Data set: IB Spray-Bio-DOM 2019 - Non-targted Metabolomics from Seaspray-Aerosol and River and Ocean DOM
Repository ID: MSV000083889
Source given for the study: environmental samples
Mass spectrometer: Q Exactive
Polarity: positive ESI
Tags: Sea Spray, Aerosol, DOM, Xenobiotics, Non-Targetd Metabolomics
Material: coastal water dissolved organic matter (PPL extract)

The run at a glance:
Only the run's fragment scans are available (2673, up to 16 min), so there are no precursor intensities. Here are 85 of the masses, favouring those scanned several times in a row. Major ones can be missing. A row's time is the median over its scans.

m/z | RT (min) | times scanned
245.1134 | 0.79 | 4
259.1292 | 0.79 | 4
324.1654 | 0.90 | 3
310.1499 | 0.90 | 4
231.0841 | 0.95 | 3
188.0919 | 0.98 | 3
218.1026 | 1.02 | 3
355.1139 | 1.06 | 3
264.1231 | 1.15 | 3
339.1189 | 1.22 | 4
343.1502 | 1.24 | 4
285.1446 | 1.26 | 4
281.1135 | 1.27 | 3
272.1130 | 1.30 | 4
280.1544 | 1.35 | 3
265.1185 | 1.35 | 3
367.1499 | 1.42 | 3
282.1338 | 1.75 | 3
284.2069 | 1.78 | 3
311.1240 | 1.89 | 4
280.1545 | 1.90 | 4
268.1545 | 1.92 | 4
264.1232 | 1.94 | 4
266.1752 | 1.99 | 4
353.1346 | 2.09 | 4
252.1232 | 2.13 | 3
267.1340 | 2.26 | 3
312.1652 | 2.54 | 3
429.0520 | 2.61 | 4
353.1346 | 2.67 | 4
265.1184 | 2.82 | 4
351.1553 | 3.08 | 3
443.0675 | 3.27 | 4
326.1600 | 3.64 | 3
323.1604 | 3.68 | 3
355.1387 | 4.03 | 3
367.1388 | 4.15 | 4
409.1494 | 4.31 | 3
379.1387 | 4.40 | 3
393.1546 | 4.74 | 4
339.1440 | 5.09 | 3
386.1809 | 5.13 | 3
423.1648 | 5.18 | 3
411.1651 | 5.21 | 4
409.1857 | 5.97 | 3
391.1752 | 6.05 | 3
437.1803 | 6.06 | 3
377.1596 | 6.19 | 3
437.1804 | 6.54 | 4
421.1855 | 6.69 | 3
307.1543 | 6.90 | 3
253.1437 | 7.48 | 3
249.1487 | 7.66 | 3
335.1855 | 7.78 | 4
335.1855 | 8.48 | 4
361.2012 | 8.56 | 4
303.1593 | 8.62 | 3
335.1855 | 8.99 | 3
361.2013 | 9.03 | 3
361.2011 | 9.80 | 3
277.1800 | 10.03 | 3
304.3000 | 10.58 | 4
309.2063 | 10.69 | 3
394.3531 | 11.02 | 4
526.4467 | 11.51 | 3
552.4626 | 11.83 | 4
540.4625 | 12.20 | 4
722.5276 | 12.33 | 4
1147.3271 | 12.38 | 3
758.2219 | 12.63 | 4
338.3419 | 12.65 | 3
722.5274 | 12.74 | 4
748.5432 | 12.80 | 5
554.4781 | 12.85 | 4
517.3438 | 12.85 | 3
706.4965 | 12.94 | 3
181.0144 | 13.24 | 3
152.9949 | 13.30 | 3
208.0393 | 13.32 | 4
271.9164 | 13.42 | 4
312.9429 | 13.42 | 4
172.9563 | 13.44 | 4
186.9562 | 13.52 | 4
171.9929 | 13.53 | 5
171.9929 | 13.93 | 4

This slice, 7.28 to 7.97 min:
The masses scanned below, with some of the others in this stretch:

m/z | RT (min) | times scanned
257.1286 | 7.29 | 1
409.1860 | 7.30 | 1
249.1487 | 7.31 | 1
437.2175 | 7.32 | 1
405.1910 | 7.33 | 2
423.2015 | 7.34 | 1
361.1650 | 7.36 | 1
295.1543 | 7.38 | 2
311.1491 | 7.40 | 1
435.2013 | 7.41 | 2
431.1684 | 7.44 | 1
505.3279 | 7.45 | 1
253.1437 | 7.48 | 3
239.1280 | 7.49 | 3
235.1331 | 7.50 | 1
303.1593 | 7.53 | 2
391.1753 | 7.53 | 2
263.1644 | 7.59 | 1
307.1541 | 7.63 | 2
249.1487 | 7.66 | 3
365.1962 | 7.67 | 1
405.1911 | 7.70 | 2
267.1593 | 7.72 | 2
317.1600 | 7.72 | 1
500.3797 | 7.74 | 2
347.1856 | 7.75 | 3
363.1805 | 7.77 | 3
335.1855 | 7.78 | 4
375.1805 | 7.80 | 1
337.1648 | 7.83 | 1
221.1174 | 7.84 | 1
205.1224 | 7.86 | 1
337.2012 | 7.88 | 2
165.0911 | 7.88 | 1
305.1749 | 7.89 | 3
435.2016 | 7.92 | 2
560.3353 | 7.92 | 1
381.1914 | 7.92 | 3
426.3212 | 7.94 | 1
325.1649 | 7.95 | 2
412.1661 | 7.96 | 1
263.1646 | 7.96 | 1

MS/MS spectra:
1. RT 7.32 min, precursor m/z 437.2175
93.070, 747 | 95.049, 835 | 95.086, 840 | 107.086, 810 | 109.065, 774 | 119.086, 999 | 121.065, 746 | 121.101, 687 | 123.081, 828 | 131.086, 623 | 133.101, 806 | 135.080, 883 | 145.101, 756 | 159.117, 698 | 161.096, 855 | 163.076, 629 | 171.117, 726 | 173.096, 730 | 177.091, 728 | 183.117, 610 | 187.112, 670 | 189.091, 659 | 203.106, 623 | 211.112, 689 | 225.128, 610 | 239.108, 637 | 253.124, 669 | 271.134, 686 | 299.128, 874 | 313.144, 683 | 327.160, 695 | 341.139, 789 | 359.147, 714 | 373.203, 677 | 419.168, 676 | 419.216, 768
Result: Tentative composition C23H33O8+.
Peak assignments: 93.070 = C7H9+; 95.049 = C6H7O+; 95.086 = C7H11+; 107.086 = C8H11+; 109.065 = C7H9O+; 119.086 = C9H11+; 121.065 = C8H9O+; 121.101 = C9H13+; 123.081 = C8H11O+; 131.086 = C10H11+; 133.101 = C10H13+; 135.080 = C9H11O+; 145.101 = C11H13+; 159.117 = C12H15+; 161.096 = C11H13O+; 163.076 = C10H11O2+; 171.117 = C13H15+; 173.096 = C12H13O+; 177.091 = C11H13O2+; 183.117 = C14H15+; 187.112 = C13H15O+; 189.091 = C12H13O2+; 203.106 = C13H15O2+; 211.112 = C15H15O+; 225.128 = C16H17O+; 271.134 = C17H19O3+; 327.160 = C20H23O4+; 341.139 = C20H21O5+

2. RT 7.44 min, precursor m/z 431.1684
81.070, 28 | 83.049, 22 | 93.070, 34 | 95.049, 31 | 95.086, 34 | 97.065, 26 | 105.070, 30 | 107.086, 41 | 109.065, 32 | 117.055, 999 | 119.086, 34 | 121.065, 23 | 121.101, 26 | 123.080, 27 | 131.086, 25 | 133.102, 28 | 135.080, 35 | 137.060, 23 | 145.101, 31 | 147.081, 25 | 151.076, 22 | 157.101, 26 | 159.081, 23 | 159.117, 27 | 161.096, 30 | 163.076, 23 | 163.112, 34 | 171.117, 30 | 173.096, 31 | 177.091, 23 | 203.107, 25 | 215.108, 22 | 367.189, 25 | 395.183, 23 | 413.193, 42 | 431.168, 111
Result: Fragments with one fitting formula: 117.055 C5H9O3+. Tentative formulas, best first: C16H32O11P+ 0.11.

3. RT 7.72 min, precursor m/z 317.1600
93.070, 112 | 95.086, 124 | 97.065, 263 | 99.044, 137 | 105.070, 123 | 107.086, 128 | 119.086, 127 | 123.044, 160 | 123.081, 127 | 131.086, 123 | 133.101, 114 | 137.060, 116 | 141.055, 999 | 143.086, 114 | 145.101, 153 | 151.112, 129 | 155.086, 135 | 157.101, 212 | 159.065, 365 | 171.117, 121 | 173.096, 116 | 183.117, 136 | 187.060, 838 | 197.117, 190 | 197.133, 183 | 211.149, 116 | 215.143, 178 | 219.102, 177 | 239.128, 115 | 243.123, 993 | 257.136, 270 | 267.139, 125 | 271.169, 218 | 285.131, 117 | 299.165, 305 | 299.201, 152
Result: Tentative composition C15H25O7+.
Peak assignments: 93.070 = C7H9+; 95.086 = C7H11+; 97.065 = C6H9O+; 99.044 = C5H7O2+; 105.070 = C8H9+; 107.086 = C8H11+; 119.086 = C9H11+; 123.044 = C7H7O2+; 123.081 = C8H11O+; 131.086 = C10H11+; 133.101 = C10H13+; 137.060 = C8H9O2+; 141.055 = C7H9O3+; 143.086 = C11H11+; 145.101 = C11H13+; 151.112 = C10H15O+; 155.086 = C12H11+; 157.101 = C12H13+; 159.065 = C7H11O4+; 171.117 = C13H15+; 173.096 = C12H13O+; 183.117 = C14H15+; 187.060 = C8H11O5+; 197.117 = C11H17O3+; 219.102 = C13H15O3+; 239.128 = C13H19O4+; 243.123 = C12H19O5+

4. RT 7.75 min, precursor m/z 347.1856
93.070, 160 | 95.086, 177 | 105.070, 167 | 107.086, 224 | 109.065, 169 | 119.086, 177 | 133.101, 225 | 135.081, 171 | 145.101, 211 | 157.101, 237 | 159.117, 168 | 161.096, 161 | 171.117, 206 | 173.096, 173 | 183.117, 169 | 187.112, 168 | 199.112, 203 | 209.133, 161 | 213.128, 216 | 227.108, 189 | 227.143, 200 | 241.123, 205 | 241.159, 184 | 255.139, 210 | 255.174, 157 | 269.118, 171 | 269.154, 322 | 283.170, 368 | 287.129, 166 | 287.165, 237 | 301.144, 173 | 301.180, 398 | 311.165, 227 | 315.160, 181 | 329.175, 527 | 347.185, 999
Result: Ion formula C20H27O5+; adduct and structure open.
Peak assignments: 93.070 = C7H9+; 95.086 = C7H11+; 105.070 = C8H9+; 107.086 = C8H11+; 109.065 = C7H9O+; 119.086 = C9H11+; 133.101 = C10H13+; 135.081 = C9H11O+; 145.101 = C11H13+; 157.101 = C12H13+; 159.117 = C12H15+; 161.096 = C11H13O+; 171.117 = C13H15+; 173.096 = C12H13O+; 183.117 = C14H15+; 187.112 = C13H15O+; 199.112 = C14H15O+; 209.133 = C16H17+; 213.128 = C15H17O+; 227.108 = C15H15O2+; 227.143 = C16H19O+; 241.123 = C16H17O2+; 241.159 = C17H21O+; 255.139 = C17H19O2+; 255.174 = C18H23O+; 269.118 = C17H17O3+; 269.154 = C18H21O2+; 283.170 = C19H23O2+; 287.165 = C18H23O3+; 301.144 = C18H21O4+; 301.180 = C19H25O3+; 311.165 = C20H23O3+; 329.175 = C20H25O4+; 347.185 = C20H27O5+ precursor

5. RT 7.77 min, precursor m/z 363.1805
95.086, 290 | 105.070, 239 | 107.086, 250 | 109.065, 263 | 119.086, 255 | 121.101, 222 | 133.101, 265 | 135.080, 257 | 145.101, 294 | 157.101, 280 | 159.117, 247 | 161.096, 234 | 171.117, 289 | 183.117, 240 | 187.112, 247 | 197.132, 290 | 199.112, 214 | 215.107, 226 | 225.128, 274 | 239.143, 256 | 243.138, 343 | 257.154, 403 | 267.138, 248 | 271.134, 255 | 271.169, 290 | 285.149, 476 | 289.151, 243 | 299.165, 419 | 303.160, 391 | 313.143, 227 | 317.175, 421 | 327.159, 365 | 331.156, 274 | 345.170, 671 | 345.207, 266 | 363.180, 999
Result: Ion formula C20H27O6+; adduct and structure open.
Peak assignments: 95.086 = C7H11+; 105.070 = C8H9+; 107.086 = C8H11+; 109.065 = C7H9O+; 119.086 = C9H11+; 121.101 = C9H13+; 133.101 = C10H13+; 135.080 = C9H11O+; 145.101 = C11H13+; 157.101 = C12H13+; 159.117 = C12H15+; 161.096 = C11H13O+; 171.117 = C13H15+; 183.117 = C14H15+; 187.112 = C13H15O+; 197.132 = C15H17+; 199.112 = C14H15O+; 215.107 = C14H15O2+; 225.128 = C16H17O+; 239.143 = C17H19O+; 243.138 = C16H19O2+; 257.154 = C17H21O2+; 267.138 = C18H19O2+; 271.134 = C17H19O3+; 271.169 = C18H23O2+; 285.149 = C18H21O3+; 299.165 = C19H23O3+; 303.160 = C18H23O4+; 313.143 = C19H21O4+; 317.175 = C19H25O4+; 327.159 = C20H23O4+; 345.170 = C20H25O5+; 363.180 = C20H27O6+ precursor

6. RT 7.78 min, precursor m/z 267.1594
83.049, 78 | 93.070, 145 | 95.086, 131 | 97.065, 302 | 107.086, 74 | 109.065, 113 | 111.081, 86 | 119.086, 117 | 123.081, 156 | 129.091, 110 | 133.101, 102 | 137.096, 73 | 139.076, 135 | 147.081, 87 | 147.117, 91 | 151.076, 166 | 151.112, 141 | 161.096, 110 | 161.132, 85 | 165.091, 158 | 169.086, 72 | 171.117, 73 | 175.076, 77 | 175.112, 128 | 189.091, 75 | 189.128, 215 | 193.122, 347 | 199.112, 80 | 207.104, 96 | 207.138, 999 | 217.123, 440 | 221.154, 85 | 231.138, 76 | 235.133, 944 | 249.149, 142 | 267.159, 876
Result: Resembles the [M+H]+ spectrum of Methyl jasmonate (CCC=CCC1C(=O)CCC1CC(=O)OC, m/z 225.1485); the precursor differs by +C2H2O. That gives C15H22O4 ([M+H]+). The link is tentative.
Peak assignments: 83.049 = C5H7O+; 93.070 = C7H9+; 95.086 = C7H11+; 97.065 = C6H9O+; 107.086 = C8H11+; 109.065 = C7H9O+; 111.081 = C7H11O+; 119.086 = C9H11+; 123.081 = C8H11O+; 133.101 = C10H13+; 137.096 = C9H13O+; 139.076 = C8H11O2+; 147.081 = C10H11O+; 147.117 = C11H15+; 151.076 = C9H11O2+; 151.112 = C10H15O+; 161.096 = C11H13O+; 161.132 = C12H17+; 165.091 = C10H13O2+; 169.086 = C9H13O3+; 175.112 = C12H15O+; 189.128 = C13H17O+; 193.122 = C12H17O2+; 207.138 = C13H19O2+; 217.123 = C14H17O2+; 231.138 = C15H19O2+; 235.133 = C14H19O3+; 249.149 = C15H21O3+; 267.159 = C15H23O4+ precursor

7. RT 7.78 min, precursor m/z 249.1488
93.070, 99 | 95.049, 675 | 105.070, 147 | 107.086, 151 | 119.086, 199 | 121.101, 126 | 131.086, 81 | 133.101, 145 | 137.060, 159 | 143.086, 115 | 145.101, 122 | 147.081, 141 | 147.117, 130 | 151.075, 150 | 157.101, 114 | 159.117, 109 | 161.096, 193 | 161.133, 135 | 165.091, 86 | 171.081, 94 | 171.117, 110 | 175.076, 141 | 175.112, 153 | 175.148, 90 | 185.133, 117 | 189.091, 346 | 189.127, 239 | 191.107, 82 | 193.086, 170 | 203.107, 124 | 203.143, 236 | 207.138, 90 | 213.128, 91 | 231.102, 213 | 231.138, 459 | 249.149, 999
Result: Appears at about the same time as scan 6, and the two masses fit one molecule, C15H22O4, as [M+H]+ there and [M+H-H2O]+ here. So this ion is probably C15H21O3+.
Peak assignments: 93.070 = C7H9+; 95.049 = C6H7O+; 105.070 = C8H9+; 107.086 = C8H11+; 119.086 = C9H11+; 121.101 = C9H13+; 131.086 = C10H11+; 133.101 = C10H13+; 137.060 = C8H9O2+; 143.086 = C11H11+; 145.101 = C11H13+; 147.081 = C10H11O+; 147.117 = C11H15+; 151.075 = C9H11O2+; 157.101 = C12H13+; 159.117 = C12H15+; 161.096 = C11H13O+; 161.133 = C12H17+; 165.091 = C10H13O2+; 171.081 = C12H11O+; 171.117 = C13H15+; 175.076 = C11H11O2+; 175.112 = C12H15O+; 175.148 = C13H19+; 185.133 = C14H17+; 189.091 = C12H13O2+; 189.127 = C13H17O+; 191.107 = C12H15O2+; 193.086 = C11H13O3+; 203.107 = C13H15O2+; 203.143 = C14H19O+; 207.138 = C13H19O2+; 213.128 = C15H17O+; 231.138 = C15H19O2+; 249.149 = C15H21O3+ precursor

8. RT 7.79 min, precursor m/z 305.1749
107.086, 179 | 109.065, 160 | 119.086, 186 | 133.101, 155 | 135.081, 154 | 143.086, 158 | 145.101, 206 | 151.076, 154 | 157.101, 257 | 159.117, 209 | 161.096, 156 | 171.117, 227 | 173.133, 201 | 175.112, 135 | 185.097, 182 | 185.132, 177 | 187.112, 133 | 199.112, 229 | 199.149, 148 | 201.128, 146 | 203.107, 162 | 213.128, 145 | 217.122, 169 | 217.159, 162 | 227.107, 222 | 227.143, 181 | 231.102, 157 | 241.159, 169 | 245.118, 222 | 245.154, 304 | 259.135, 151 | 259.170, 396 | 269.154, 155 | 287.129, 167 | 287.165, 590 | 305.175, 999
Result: Ion formula C18H25O4+; adduct and structure open.
Peak assignments: 107.086 = C8H11+; 109.065 = C7H9O+; 119.086 = C9H11+; 133.101 = C10H13+; 135.081 = C9H11O+; 143.086 = C11H11+; 145.101 = C11H13+; 151.076 = C9H11O2+; 157.101 = C12H13+; 159.117 = C12H15+; 161.096 = C11H13O+; 171.117 = C13H15+; 173.133 = C13H17+; 175.112 = C12H15O+; 185.097 = C13H13O+; 185.132 = C14H17+; 187.112 = C13H15O+; 199.112 = C14H15O+; 199.149 = C15H19+; 201.128 = C14H17O+; 203.107 = C13H15O2+; 213.128 = C15H17O+; 217.122 = C14H17O2+; 217.159 = C15H21O+; 227.107 = C15H15O2+; 227.143 = C16H19O+; 231.102 = C14H15O3+; 241.159 = C17H21O+; 245.118 = C15H17O3+; 245.154 = C16H21O2+; 259.170 = C17H23O2+; 269.154 = C18H21O2+; 287.165 = C18H23O3+; 305.175 = C18H25O4+ precursor

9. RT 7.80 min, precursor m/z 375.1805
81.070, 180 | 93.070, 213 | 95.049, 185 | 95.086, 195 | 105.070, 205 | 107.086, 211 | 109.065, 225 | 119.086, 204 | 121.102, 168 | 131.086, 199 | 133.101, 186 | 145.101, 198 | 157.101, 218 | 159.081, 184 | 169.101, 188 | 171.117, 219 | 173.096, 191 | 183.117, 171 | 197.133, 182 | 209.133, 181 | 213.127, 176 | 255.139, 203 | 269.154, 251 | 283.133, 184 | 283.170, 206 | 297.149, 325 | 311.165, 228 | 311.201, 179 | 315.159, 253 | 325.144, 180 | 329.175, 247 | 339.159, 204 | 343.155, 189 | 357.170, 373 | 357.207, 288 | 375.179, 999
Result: Ion formula C21H27O6+; adduct and structure open.
Peak assignments: 81.070 = C6H9+; 93.070 = C7H9+; 95.049 = C6H7O+; 95.086 = C7H11+; 105.070 = C8H9+; 107.086 = C8H11+; 109.065 = C7H9O+; 119.086 = C9H11+; 121.102 = C9H13+; 131.086 = C10H11+; 133.101 = C10H13+; 145.101 = C11H13+; 157.101 = C12H13+; 159.081 = C11H11O+; 169.101 = C13H13+; 171.117 = C13H15+; 173.096 = C12H13O+; 183.117 = C14H15+; 197.133 = C15H17+; 209.133 = C16H17+; 213.127 = C15H17O+; 255.139 = C17H19O2+; 269.154 = C18H21O2+; 283.133 = C18H19O3+; 283.170 = C19H23O2+; 297.149 = C19H21O3+; 311.165 = C20H23O3+; 315.159 = C19H23O4+; 325.144 = C20H21O4+; 329.175 = C20H25O4+; 339.159 = C21H23O4+; 343.155 = C20H23O5+; 357.170 = C21H25O5+; 375.179 = C21H27O6+ precursor

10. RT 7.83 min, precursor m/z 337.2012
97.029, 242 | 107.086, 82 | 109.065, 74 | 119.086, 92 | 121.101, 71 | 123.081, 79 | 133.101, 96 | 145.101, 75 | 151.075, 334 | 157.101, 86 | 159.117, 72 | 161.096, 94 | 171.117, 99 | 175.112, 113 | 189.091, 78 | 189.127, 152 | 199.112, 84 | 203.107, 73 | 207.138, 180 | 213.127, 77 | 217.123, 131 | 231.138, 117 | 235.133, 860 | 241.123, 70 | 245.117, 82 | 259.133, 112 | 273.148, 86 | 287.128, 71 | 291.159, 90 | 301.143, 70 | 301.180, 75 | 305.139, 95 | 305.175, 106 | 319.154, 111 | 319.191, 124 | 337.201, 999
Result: Ion formula C19H29O5+; adduct and structure open.
Peak assignments: 97.029 = C5H5O2+; 107.086 = C8H11+; 109.065 = C7H9O+; 119.086 = C9H11+; 121.101 = C9H13+; 123.081 = C8H11O+; 133.101 = C10H13+; 145.101 = C11H13+; 151.075 = C9H11O2+; 157.101 = C12H13+; 159.117 = C12H15+; 161.096 = C11H13O+; 171.117 = C13H15+; 175.112 = C12H15O+; 189.091 = C12H13O2+; 189.127 = C13H17O+; 203.107 = C13H15O2+; 207.138 = C13H19O2+; 217.123 = C14H17O2+; 231.138 = C15H19O2+; 235.133 = C14H19O3+; 241.123 = C16H17O2+; 259.133 = C16H19O3+; 273.148 = C17H21O3+; 291.159 = C17H23O4+; 301.180 = C19H25O3+; 305.175 = C18H25O4+; 319.191 = C19H27O4+; 337.201 = C19H29O5+ precursor

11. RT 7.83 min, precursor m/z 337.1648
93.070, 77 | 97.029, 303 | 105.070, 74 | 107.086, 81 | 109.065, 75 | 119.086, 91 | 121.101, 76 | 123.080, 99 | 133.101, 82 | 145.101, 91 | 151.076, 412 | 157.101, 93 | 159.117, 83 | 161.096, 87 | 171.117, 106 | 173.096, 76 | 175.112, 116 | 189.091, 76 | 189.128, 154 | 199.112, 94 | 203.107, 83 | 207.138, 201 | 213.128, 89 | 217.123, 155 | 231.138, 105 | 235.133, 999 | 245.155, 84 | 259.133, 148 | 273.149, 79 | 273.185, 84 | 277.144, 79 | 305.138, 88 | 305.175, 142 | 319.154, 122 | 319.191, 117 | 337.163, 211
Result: Ion formula C18H25O6+; adduct and structure open.
Peak assignments: 93.070 = C7H9+; 97.029 = C5H5O2+; 105.070 = C8H9+; 107.086 = C8H11+; 109.065 = C7H9O+; 119.086 = C9H11+; 121.101 = C9H13+; 123.080 = C8H11O+; 133.101 = C10H13+; 145.101 = C11H13+; 151.076 = C9H11O2+; 157.101 = C12H13+; 159.117 = C12H15+; 161.096 = C11H13O+; 171.117 = C13H15+; 173.096 = C12H13O+; 175.112 = C12H15O+; 189.091 = C12H13O2+; 189.128 = C13H17O+; 199.112 = C14H15O+; 203.107 = C13H15O2+; 207.138 = C13H19O2+; 213.128 = C15H17O+; 217.123 = C14H17O2+; 231.138 = C15H19O2+; 235.133 = C14H19O3+; 245.155 = C16H21O2+; 259.133 = C16H19O3+; 273.149 = C17H21O3+; 277.144 = C16H21O4+; 305.138 = C17H21O5+; 319.154 = C18H23O5+; 337.163 = C18H25O6+ precursor

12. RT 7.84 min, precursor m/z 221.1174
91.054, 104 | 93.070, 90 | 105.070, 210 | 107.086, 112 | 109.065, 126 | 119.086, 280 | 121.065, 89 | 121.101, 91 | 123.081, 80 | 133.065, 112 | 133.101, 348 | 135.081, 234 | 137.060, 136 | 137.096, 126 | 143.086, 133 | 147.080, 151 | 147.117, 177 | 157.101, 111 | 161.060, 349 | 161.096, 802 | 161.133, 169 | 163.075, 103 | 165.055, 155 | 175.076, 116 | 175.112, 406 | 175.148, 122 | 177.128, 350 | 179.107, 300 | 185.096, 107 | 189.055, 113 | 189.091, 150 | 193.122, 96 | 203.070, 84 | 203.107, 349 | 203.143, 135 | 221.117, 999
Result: Likely formula C13H16O3 ([M+H]+, ion C13H17O3+).
Peak assignments: 91.054 = C7H7+; 93.070 = C7H9+; 105.070 = C8H9+; 107.086 = C8H11+; 109.065 = C7H9O+; 119.086 = C9H11+; 121.065 = C8H9O+; 121.101 = C9H13+; 123.081 = C8H11O+; 133.065 = C9H9O+; 133.101 = C10H13+; 135.081 = C9H11O+; 137.060 = C8H9O2+; 137.096 = C9H13O+; 143.086 = C11H11+; 147.080 = C10H11O+; 147.117 = C11H15+; 157.101 = C12H13+; 161.060 = C10H9O2+; 161.096 = C11H13O+; 163.075 = C10H11O2+; 165.055 = C9H9O3+; 175.076 = C11H11O2+; 175.112 = C12H15O+; 177.128 = C12H17O+; 179.107 = C11H15O2+; 185.096 = C13H13O+; 189.091 = C12H13O2+; 193.122 = C12H17O2+; 203.107 = C13H15O2+; 221.117 = C13H17O3+ precursor

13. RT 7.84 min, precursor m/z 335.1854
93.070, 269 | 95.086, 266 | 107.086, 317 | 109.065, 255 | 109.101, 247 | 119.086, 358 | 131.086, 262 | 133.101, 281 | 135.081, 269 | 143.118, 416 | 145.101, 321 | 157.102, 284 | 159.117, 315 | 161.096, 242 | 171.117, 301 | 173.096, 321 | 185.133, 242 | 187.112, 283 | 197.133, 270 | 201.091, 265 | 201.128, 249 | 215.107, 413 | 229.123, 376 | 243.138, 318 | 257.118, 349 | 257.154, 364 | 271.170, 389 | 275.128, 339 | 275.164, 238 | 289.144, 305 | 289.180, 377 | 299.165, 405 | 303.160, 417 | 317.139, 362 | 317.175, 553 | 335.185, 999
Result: Ion formula C19H27O5+; adduct and structure open.
Peak assignments: 93.070 = C7H9+; 95.086 = C7H11+; 107.086 = C8H11+; 109.065 = C7H9O+; 109.101 = C8H13+; 119.086 = C9H11+; 131.086 = C10H11+; 133.101 = C10H13+; 135.081 = C9H11O+; 145.101 = C11H13+; 157.102 = C12H13+; 159.117 = C12H15+; 161.096 = C11H13O+; 171.117 = C13H15+; 173.096 = C12H13O+; 185.133 = C14H17+; 187.112 = C13H15O+; 197.133 = C15H17+; 201.091 = C13H13O2+; 201.128 = C14H17O+; 215.107 = C14H15O2+; 229.123 = C15H17O2+; 243.138 = C16H19O2+; 257.118 = C16H17O3+; 257.154 = C17H21O2+; 271.170 = C18H23O2+; 275.128 = C16H19O4+; 275.164 = C17H23O3+; 289.144 = C17H21O4+; 289.180 = C18H25O3+; 299.165 = C19H23O3+; 303.160 = C18H23O4+; 317.175 = C19H25O4+; 335.185 = C19H27O5+ precursor

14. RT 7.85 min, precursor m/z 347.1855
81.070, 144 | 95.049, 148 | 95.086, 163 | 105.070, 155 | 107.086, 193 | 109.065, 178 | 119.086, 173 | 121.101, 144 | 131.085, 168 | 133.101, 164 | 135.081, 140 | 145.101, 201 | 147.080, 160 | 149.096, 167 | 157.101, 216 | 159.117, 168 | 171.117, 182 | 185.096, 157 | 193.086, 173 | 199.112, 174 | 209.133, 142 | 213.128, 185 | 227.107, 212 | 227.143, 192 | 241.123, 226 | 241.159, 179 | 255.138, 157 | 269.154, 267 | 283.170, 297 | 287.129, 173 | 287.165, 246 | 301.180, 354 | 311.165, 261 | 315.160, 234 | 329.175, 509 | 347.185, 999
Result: Ion formula C20H27O5+; adduct and structure open.
Peak assignments: 81.070 = C6H9+; 95.049 = C6H7O+; 95.086 = C7H11+; 105.070 = C8H9+; 107.086 = C8H11+; 109.065 = C7H9O+; 119.086 = C9H11+; 121.101 = C9H13+; 131.085 = C10H11+; 133.101 = C10H13+; 135.081 = C9H11O+; 145.101 = C11H13+; 147.080 = C10H11O+; 149.096 = C10H13O+; 157.101 = C12H13+; 159.117 = C12H15+; 171.117 = C13H15+; 185.096 = C13H13O+; 193.086 = C11H13O3+; 199.112 = C14H15O+; 209.133 = C16H17+; 213.128 = C15H17O+; 227.107 = C15H15O2+; 227.143 = C16H19O+; 241.123 = C16H17O2+; 241.159 = C17H21O+; 255.138 = C17H19O2+; 269.154 = C18H21O2+; 283.170 = C19H23O2+; 287.129 = C17H19O4+; 287.165 = C18H23O3+; 301.180 = C19H25O3+; 311.165 = C20H23O3+; 315.160 = C19H23O4+; 329.175 = C20H25O4+; 347.185 = C20H27O5+ precursor

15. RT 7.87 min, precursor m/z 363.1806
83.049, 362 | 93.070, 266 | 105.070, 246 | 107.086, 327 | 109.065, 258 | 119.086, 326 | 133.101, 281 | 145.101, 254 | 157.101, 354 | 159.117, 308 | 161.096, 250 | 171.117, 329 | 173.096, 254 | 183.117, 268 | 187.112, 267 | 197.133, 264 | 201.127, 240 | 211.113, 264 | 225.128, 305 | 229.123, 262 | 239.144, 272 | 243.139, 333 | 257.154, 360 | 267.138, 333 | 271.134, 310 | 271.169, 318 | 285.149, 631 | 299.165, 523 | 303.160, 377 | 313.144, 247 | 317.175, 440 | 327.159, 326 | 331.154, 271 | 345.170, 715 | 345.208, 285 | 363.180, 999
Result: Ion formula C20H27O6+; adduct and structure open.
Peak assignments: 83.049 = C5H7O+; 93.070 = C7H9+; 105.070 = C8H9+; 107.086 = C8H11+; 109.065 = C7H9O+; 119.086 = C9H11+; 133.101 = C10H13+; 145.101 = C11H13+; 157.101 = C12H13+; 159.117 = C12H15+; 161.096 = C11H13O+; 171.117 = C13H15+; 173.096 = C12H13O+; 183.117 = C14H15+; 187.112 = C13H15O+; 197.133 = C15H17+; 201.127 = C14H17O+; 211.113 = C15H15O+; 225.128 = C16H17O+; 229.123 = C15H17O2+; 239.144 = C17H19O+; 243.139 = C16H19O2+; 257.154 = C17H21O2+; 267.138 = C18H19O2+; 271.134 = C17H19O3+; 271.169 = C18H23O2+; 285.149 = C18H21O3+; 299.165 = C19H23O3+; 303.160 = C18H23O4+; 313.144 = C19H21O4+; 317.175 = C19H25O4+; 327.159 = C20H23O4+; 331.154 = C19H23O5+; 345.170 = C20H25O5+; 363.180 = C20H27O6+ precursor

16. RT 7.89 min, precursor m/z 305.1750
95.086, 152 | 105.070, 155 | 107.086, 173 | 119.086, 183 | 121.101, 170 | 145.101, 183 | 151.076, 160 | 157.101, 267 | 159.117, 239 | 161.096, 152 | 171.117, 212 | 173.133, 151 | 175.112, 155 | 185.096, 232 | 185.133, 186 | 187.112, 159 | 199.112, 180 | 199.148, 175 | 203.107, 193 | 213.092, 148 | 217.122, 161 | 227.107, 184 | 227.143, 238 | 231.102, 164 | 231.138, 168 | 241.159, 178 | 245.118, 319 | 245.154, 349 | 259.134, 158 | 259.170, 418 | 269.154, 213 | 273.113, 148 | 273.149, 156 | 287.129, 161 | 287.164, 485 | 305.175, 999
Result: Ion formula C18H25O4+; adduct and structure open.
Peak assignments: 95.086 = C7H11+; 105.070 = C8H9+; 107.086 = C8H11+; 119.086 = C9H11+; 121.101 = C9H13+; 145.101 = C11H13+; 151.076 = C9H11O2+; 157.101 = C12H13+; 159.117 = C12H15+; 161.096 = C11H13O+; 171.117 = C13H15+; 173.133 = C13H17+; 175.112 = C12H15O+; 185.096 = C13H13O+; 185.133 = C14H17+; 187.112 = C13H15O+; 199.112 = C14H15O+; 199.148 = C15H19+; 203.107 = C13H15O2+; 217.122 = C14H17O2+; 227.107 = C15H15O2+; 227.143 = C16H19O+; 231.102 = C14H15O3+; 231.138 = C15H19O2+; 241.159 = C17H21O+; 245.118 = C15H17O3+; 245.154 = C16H21O2+; 259.134 = C16H19O3+; 259.170 = C17H23O2+; 269.154 = C18H21O2+; 273.149 = C17H21O3+; 287.164 = C18H23O3+; 305.175 = C18H25O4+ precursor

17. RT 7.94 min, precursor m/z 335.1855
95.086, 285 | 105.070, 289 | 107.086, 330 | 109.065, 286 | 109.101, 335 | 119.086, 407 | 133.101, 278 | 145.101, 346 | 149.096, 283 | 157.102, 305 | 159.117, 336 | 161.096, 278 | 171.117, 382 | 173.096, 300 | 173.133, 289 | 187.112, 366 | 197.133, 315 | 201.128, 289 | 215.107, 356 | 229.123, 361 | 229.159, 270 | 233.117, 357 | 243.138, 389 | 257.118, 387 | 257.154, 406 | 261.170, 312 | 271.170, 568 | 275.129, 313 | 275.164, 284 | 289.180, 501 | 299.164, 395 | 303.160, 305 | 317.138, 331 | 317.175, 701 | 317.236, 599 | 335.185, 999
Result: Ion formula C19H27O5+; adduct and structure open.
Candidates for C19H26O5 [M+H]+, with the chance of each: gibberellin A10, CC1(O)CC23CC1CCC2C12CCCC(C)(C(=O)O1)C2C3C(=O)O: 0.08; CC(C)C1OC(=O)CC2=C1C(O)C1OC(=O)C3(C)CCCC2(C)C13: 0.03; CC(C)C1OC(=O)C=C2C1CC1OC(=O)C3(C)C(O)CCC2(C)C13: 0.03; something else: 0.86
Peak assignments: 95.086 = C7H11+; 105.070 = C8H9+; 107.086 = C8H11+; 109.065 = C7H9O+; 109.101 = C8H13+; 119.086 = C9H11+; 133.101 = C10H13+; 145.101 = C11H13+; 149.096 = C10H13O+; 157.102 = C12H13+; 159.117 = C12H15+; 161.096 = C11H13O+; 171.117 = C13H15+; 173.096 = C12H13O+; 173.133 = C13H17+; 187.112 = C13H15O+; 197.133 = C15H17+; 201.128 = C14H17O+; 215.107 = C14H15O2+; 229.123 = C15H17O2+; 229.159 = C16H21O+; 233.117 = C14H17O3+; 243.138 = C16H19O2+; 257.118 = C16H17O3+; 257.154 = C17H21O2+; 271.170 = C18H23O2+; 275.129 = C16H19O4+; 275.164 = C17H23O3+; 289.180 = C18H25O3+; 299.164 = C19H23O3+; 303.160 = C18H23O4+; 317.175 = C19H25O4+; 335.185 = C19H27O5+ precursor

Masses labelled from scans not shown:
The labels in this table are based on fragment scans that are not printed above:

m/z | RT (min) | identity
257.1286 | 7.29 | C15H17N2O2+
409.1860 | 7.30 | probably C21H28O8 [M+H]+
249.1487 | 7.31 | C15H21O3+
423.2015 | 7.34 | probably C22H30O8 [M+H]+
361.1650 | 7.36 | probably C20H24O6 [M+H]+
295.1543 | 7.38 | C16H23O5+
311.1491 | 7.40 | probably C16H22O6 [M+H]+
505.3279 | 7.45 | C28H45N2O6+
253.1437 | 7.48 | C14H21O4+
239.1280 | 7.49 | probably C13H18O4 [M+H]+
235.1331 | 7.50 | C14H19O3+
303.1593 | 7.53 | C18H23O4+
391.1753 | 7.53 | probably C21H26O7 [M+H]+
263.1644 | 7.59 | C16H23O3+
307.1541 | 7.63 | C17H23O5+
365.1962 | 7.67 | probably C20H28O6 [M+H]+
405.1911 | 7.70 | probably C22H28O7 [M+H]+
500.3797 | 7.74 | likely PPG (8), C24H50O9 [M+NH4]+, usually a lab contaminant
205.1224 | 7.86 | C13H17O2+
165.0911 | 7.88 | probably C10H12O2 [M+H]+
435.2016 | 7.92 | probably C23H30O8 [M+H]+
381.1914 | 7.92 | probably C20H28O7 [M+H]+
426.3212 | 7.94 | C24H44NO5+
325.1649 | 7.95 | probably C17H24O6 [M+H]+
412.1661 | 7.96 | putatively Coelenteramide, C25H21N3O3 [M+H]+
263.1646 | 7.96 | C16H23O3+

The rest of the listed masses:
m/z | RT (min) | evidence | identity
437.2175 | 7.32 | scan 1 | tentatively C23H33O8+
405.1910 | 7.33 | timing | probably [M+H-H2O]+ of the molecule that gives 423.2015 (C22H30O8)
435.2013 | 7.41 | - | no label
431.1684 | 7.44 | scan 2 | no label
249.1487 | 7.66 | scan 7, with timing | probably [M+H-H2O]+ of the molecule that gives 267.1593 (C15H22O4)
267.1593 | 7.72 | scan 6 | probably C15H22O4 [M+H]+
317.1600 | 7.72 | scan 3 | tentatively C15H25O7+
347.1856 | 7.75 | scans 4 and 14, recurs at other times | C20H27O5+ (perhaps background, or a peak's tail)
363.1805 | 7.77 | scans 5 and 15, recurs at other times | C20H27O6+ (perhaps background, or a peak's tail)
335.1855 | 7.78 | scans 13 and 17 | C19H27O5+
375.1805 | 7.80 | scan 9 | C21H27O6+
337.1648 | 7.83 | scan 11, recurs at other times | C18H25O6+ (perhaps background, or a peak's tail)
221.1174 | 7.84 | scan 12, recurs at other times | probably C13H16O3 [M+H]+ (perhaps background, or a peak's tail)
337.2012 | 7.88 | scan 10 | C19H29O5+
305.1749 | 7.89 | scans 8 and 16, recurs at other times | C18H25O4+ (perhaps background, or a peak's tail)
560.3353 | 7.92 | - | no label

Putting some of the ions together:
- At 7.34 min, 2 masses probably come from one molecule, C22H30O8: 423.2015 [M+H]+ and 405.1910 [M+H-H2O]+.
- At 7.72 min, 2 masses probably come from one molecule, C15H22O4: 267.1593 [M+H]+ and 249.1487 [M+H-H2O]+.